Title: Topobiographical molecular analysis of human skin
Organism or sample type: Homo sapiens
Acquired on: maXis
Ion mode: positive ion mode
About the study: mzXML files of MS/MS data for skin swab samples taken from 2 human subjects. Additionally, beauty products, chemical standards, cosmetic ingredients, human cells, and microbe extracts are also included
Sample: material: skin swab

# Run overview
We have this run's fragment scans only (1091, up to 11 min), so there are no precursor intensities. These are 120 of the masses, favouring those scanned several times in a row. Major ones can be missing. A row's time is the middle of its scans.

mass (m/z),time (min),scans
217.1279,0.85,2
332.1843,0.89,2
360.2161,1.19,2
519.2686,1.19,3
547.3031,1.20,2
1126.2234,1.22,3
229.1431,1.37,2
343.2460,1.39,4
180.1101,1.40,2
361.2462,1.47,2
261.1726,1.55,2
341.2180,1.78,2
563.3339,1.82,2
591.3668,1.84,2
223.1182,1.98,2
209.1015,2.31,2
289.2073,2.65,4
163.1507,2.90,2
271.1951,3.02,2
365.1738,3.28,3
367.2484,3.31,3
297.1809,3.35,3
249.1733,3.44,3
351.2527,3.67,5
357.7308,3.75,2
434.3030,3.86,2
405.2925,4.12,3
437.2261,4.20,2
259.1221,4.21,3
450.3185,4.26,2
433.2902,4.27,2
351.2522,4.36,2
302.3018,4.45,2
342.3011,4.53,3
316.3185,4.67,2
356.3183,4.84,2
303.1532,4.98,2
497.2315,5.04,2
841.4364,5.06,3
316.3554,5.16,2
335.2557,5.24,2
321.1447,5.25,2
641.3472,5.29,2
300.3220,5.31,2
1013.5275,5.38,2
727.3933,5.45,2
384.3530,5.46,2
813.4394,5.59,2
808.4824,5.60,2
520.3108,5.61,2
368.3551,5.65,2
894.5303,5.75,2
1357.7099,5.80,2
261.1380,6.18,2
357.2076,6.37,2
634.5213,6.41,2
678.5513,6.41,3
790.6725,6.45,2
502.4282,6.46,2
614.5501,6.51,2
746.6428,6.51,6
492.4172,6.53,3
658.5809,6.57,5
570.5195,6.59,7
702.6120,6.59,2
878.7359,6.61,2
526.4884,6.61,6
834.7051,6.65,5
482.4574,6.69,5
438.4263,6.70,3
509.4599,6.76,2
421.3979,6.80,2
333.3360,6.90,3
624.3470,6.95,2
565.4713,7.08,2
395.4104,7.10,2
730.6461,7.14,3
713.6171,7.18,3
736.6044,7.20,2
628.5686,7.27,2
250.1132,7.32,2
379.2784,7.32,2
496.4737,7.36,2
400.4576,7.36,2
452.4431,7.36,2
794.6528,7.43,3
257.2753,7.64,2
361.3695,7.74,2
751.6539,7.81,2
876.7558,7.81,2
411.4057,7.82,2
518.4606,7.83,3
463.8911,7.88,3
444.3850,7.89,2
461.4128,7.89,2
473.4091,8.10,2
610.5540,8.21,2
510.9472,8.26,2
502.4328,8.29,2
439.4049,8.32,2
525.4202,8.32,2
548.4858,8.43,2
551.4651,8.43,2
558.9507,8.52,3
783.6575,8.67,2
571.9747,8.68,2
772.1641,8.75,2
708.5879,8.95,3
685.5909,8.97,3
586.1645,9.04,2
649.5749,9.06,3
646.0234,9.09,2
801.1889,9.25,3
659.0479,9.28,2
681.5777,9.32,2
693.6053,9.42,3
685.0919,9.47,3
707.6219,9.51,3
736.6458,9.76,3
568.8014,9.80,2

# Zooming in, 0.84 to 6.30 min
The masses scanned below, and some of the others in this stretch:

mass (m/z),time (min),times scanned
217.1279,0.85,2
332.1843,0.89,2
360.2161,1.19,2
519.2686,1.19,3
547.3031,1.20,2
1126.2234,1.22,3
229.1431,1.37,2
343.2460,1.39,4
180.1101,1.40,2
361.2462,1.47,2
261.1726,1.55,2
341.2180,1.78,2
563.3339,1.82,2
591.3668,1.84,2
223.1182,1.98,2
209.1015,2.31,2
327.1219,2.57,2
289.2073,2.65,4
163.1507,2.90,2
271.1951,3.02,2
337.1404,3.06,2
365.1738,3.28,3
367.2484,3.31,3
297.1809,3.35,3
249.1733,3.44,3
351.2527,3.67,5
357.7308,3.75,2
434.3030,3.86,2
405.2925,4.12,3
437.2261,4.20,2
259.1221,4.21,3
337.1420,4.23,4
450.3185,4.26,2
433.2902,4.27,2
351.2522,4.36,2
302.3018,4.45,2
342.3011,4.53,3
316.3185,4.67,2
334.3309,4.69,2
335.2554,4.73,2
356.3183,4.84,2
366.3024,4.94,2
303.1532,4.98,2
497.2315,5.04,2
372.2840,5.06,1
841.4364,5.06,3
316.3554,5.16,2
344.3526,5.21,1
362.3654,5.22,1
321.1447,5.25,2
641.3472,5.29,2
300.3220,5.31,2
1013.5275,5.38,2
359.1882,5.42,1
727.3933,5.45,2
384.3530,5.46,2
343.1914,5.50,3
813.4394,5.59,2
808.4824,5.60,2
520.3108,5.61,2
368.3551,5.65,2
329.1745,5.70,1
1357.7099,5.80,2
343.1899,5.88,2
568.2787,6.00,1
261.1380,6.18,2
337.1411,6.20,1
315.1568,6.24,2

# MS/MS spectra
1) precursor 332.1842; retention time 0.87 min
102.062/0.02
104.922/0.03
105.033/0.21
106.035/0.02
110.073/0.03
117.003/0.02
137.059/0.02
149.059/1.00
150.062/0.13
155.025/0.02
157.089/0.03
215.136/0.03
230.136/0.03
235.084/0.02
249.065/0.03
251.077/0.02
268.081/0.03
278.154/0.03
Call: Best ion formula, uncertain: C19H26NO4+. A better scan would help confirm this.
Assigned peaks:
- 105.033 C7H5O+
- 149.059 C9H9O2+

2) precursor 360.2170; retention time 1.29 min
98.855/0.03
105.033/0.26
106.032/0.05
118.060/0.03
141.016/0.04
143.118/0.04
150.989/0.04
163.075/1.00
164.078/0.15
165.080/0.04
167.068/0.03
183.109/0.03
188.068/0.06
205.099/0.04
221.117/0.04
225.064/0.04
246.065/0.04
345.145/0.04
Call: Best ion formula, uncertain: C21H30NO4+. Another ion of the same compound would help confirm this.
Assigned peaks:
- 105.033 C7H5O+
- 163.075 C10H11O2+
- 188.068 C11H10NO2+
- 221.117 C13H17O3+

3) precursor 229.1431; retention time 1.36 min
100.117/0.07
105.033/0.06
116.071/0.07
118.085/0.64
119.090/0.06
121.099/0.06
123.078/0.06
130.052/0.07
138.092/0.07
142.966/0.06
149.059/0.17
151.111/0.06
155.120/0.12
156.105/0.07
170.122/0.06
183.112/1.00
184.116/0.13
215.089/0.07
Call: Best ion formula, uncertain: C12H21O4+. This spectrum alone may not be enough to confirm it. Some main peaks are unassigned, so the spectrum may be mixed.

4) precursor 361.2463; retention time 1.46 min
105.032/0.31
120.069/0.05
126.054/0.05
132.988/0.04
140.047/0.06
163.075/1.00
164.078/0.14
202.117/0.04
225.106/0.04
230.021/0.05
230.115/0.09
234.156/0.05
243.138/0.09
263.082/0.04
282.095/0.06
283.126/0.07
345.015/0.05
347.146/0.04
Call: Best ion formula, uncertain: C21H33N2O3+. A better scan would help confirm this.
Assigned peaks:
- 105.032 C7H5O+
- 126.054 C6H8NO2+
- 140.047 C10H6N+
- 163.075 C10H11O2+
- 230.115 C14H16NO2+
- 243.138 C16H19O2+

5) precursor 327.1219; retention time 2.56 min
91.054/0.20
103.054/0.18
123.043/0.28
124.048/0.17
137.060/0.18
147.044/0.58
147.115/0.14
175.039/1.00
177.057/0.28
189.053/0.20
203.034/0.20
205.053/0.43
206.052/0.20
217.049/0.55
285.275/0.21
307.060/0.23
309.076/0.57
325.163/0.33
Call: Best ion formula, uncertain: C19H19O5+.

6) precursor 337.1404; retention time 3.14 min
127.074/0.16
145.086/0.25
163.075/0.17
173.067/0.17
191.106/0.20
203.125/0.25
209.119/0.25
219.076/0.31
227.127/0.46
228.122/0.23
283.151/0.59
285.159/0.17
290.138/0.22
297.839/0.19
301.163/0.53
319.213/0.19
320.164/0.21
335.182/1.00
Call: Best ion formula, uncertain: C19H22NaO4+. Another ion of the same compound would help confirm this.

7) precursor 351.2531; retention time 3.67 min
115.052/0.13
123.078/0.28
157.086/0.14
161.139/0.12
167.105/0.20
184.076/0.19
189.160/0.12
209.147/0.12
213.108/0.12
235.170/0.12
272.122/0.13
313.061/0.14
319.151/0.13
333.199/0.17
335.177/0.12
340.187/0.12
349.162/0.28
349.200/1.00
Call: Best ion formula, uncertain: C21H35O4+. This spectrum alone may not be enough to confirm it.

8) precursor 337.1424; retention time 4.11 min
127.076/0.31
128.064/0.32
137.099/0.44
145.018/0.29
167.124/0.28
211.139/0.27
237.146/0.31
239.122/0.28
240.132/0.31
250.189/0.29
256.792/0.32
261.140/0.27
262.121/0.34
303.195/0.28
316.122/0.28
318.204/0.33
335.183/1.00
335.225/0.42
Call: Best ion formula, uncertain: C19H22NaO4+. Another ion of the same compound would help confirm this.

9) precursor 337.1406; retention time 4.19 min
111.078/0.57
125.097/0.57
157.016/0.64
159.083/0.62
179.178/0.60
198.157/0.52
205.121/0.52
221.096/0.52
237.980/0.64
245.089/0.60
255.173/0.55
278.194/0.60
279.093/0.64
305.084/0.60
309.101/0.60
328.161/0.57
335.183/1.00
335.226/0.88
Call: Best ion formula, uncertain: C19H22NaO4+. Another ion of the same compound would help confirm this.

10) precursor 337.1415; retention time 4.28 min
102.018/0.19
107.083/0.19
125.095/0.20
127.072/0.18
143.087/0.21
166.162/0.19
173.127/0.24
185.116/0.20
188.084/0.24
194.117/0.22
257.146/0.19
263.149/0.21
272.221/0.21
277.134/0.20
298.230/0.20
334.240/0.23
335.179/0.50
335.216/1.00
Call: Best ion formula, uncertain: C19H22NaO4+. Another ion of the same compound would help confirm this.

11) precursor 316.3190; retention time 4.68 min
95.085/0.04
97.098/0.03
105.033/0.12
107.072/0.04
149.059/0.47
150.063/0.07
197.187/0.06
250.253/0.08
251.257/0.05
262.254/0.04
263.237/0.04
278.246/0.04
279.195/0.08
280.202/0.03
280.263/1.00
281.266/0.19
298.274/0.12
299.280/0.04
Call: Best ion formula, uncertain: C19H42NO2+. A better scan would help confirm this. Some main peaks are unassigned, so the spectrum may be mixed.

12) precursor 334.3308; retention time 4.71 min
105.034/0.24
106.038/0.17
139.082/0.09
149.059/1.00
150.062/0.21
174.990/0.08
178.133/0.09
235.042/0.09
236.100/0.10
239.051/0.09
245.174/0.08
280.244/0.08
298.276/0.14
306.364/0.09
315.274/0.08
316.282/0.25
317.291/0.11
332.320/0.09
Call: Best ion formula, uncertain: C19H44NO3+. Another ion of the same compound would help confirm this.

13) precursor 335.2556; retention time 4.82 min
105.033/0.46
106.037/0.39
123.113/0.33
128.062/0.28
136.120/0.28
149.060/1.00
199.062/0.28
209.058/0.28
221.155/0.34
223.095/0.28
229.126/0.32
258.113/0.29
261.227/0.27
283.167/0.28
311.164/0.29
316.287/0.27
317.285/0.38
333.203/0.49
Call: Best ion formula, uncertain: C19H36NaO3+. Another ion of the same compound would help confirm this.

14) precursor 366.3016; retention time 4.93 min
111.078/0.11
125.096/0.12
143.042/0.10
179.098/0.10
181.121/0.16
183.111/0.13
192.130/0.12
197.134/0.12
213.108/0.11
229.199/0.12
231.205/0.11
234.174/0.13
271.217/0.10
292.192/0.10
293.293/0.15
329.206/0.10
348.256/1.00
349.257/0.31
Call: Best ion formula, uncertain: C22H40NO3+.

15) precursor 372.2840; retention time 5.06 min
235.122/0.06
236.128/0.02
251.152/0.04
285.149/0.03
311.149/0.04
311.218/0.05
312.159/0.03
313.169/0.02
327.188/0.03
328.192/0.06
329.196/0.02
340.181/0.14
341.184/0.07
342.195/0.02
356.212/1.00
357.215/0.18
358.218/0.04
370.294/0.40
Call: The ion is C19H38N3O4+. A better scan would help confirm this.

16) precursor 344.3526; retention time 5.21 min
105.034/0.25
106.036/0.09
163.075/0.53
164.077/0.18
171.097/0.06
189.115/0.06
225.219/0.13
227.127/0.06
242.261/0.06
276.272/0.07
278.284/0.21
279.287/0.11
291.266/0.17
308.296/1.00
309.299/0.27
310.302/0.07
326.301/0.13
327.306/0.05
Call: Best ion formula, uncertain: C21H46NO2+. A better scan would help confirm this. Some main peaks are unassigned, so the spectrum may be mixed.

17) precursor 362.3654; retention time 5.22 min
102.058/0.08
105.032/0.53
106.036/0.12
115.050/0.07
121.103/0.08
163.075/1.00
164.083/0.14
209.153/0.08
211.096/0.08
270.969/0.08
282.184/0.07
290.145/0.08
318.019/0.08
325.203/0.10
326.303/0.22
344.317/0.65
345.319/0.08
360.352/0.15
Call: Best ion formula, uncertain: C21H48NO3+. Another ion of the same compound would help confirm this.

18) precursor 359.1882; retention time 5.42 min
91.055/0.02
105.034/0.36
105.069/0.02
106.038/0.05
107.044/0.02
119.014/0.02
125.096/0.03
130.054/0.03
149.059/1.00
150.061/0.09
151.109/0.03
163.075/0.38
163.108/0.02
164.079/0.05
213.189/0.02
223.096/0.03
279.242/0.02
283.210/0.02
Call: Best ion formula, uncertain: C21H27O5+. A better scan would help confirm this.
Assigned peaks:
- 105.034 C7H5O+
- 149.059 C9H9O2+
- 163.075 C10H11O2+

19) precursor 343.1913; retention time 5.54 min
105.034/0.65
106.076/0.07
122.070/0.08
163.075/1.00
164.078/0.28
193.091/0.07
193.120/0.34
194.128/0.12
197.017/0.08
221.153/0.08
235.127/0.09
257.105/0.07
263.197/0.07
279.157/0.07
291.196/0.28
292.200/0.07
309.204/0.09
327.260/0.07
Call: Best ion formula, uncertain: C21H27O4+. A better scan would help confirm this.
Assigned peaks:
- 105.034 C7H5O+
- 163.075 C10H11O2+
- 193.120 C12H17O2+
- 221.153 C14H21O2+
- 279.157 C16H23O4+ (C5H4 lost)

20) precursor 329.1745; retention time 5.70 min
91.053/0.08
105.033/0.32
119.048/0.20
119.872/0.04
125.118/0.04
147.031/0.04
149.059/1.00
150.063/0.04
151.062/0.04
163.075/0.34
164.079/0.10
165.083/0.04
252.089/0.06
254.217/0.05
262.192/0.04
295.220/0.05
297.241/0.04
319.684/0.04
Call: Best ion formula, uncertain: C20H25O4+. A better scan would help confirm this.
Assigned peaks:
- 91.053 C7H7+
- 105.033 C7H5O+
- 119.048 C8H7O+
- 149.059 C9H9O2+
- 163.075 C10H11O2+

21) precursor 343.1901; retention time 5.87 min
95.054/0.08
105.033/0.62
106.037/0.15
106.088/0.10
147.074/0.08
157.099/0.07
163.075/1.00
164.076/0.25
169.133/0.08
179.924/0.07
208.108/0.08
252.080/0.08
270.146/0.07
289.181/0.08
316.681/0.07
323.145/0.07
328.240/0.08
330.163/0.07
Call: Best ion formula, uncertain: C21H27O4+. A better scan would help confirm this.
Assigned peaks:
- 105.033 C7H5O+
- 157.099 C12H13+
- 163.075 C10H11O2+
- 289.181 C18H25O3+ (C3H2O lost)

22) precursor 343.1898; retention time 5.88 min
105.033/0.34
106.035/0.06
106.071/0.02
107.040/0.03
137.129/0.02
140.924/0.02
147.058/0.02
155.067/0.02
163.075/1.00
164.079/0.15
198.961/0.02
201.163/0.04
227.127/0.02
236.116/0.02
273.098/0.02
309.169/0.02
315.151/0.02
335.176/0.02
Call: Best ion formula, uncertain: C21H27O4+. A better scan would help confirm this.
Assigned peaks:
- 105.033 C7H5O+
- 163.075 C10H11O2+

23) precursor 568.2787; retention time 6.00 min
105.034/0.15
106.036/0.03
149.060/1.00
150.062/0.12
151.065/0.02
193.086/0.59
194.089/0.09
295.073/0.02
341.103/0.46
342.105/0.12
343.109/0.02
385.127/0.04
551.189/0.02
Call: Best ion formula, uncertain: C28H42NO11+.
Assigned peaks:
- 105.034 C7H5O+
- 149.060 C9H9O2+
- 193.086 C11H13O3+
- 341.103 C12H21O11+

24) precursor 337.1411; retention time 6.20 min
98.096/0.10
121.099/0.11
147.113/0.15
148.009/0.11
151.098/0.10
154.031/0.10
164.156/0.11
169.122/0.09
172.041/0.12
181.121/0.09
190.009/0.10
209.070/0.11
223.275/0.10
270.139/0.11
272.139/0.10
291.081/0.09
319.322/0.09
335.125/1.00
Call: Best ion formula, uncertain: C19H22NaO4+. Another ion of the same compound would help confirm this.

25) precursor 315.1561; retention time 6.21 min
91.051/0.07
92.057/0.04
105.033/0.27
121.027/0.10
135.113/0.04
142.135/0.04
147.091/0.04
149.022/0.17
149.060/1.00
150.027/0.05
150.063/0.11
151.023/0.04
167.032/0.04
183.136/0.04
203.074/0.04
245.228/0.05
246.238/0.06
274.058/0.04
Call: Best ion formula, uncertain: C19H23O4+. A better scan would help confirm this.
Assigned peaks:
- 105.033 C7H5O+
- 121.027 C7H5O2+
- 149.022 C8H5O3+
- 149.060 C9H9O2+
- 183.136 C11H19O2+

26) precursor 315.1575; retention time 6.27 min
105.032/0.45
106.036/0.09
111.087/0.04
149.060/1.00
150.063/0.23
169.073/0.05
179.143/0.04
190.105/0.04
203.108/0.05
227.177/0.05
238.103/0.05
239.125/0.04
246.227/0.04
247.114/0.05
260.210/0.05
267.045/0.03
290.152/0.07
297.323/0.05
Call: Best ion formula, uncertain: C17H24NaO4+.
Assigned peaks:
- 149.060 C9H9O2+
- 179.143 C12H19O+
- 203.108 C13H15O2+
Structure candidates for C17H24O4 [M+Na]+, most likely first:
- 2-octanoyloxyethyl benzoate, CCCCCCCC(=O)OCCOC(=O)c1ccccc1, p=0.19
- 2-(2-ethylhexanoyloxy)ethyl benzoate, CCCCC(CC)C(=O)OCCOC(=O)c1ccccc1, p=0.05
- none of these, p=0.76

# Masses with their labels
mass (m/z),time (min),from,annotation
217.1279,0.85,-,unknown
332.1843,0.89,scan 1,tentatively C19H26NO4+
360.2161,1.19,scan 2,tentatively C21H30NO4+
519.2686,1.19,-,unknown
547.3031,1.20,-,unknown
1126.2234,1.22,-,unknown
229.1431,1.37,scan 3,tentatively C12H21O4+ (the spectrum may be mixed)
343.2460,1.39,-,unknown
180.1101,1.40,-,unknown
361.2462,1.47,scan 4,tentatively C21H33N2O3+
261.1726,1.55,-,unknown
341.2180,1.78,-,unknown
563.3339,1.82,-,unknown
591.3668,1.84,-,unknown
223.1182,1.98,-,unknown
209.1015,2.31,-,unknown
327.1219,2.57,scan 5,tentatively C19H19O5+
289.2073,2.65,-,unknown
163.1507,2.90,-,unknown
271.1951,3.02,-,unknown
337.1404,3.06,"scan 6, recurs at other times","tentatively C19H22NaO4+ (perhaps background, or a peak's tail)"
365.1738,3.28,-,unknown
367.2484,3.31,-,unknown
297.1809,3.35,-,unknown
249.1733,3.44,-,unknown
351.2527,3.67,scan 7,tentatively C21H35O4+
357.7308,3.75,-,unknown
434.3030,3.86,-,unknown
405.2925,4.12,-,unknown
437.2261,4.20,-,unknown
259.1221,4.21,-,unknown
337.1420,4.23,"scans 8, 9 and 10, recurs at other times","tentatively C19H22NaO4+ (perhaps background, or a peak's tail)"
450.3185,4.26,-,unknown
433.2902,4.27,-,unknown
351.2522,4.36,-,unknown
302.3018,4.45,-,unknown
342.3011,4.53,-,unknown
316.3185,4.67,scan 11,tentatively C19H42NO2+ (the spectrum may be mixed)
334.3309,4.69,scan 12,tentatively C19H44NO3+
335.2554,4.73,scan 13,tentatively C19H36NaO3+
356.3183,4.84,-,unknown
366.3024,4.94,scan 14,tentatively C22H40NO3+
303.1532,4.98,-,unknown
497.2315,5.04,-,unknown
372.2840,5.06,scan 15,probably C19H38N3O4+
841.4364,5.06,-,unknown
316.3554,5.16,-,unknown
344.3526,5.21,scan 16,tentatively C21H46NO2+ (the spectrum may be mixed)
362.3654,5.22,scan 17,tentatively C21H48NO3+
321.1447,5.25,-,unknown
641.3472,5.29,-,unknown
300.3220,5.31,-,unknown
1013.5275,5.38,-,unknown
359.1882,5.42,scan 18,tentatively C21H27O5+
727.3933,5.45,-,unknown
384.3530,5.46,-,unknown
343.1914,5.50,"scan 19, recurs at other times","tentatively C21H27O4+ (perhaps background, or a peak's tail)"
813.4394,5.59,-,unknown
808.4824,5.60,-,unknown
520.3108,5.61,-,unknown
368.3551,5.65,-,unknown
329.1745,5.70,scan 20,tentatively C20H25O4+
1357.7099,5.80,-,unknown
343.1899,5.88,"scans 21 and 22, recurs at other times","tentatively C21H27O4+ (perhaps background, or a peak's tail)"
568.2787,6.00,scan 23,tentatively C28H42NO11+
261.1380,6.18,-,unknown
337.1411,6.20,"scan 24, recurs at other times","tentatively C19H22NaO4+ (perhaps background, or a peak's tail)"
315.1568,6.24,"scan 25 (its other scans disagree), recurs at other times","tentatively C19H23O4+ (perhaps background, or a peak's tail)"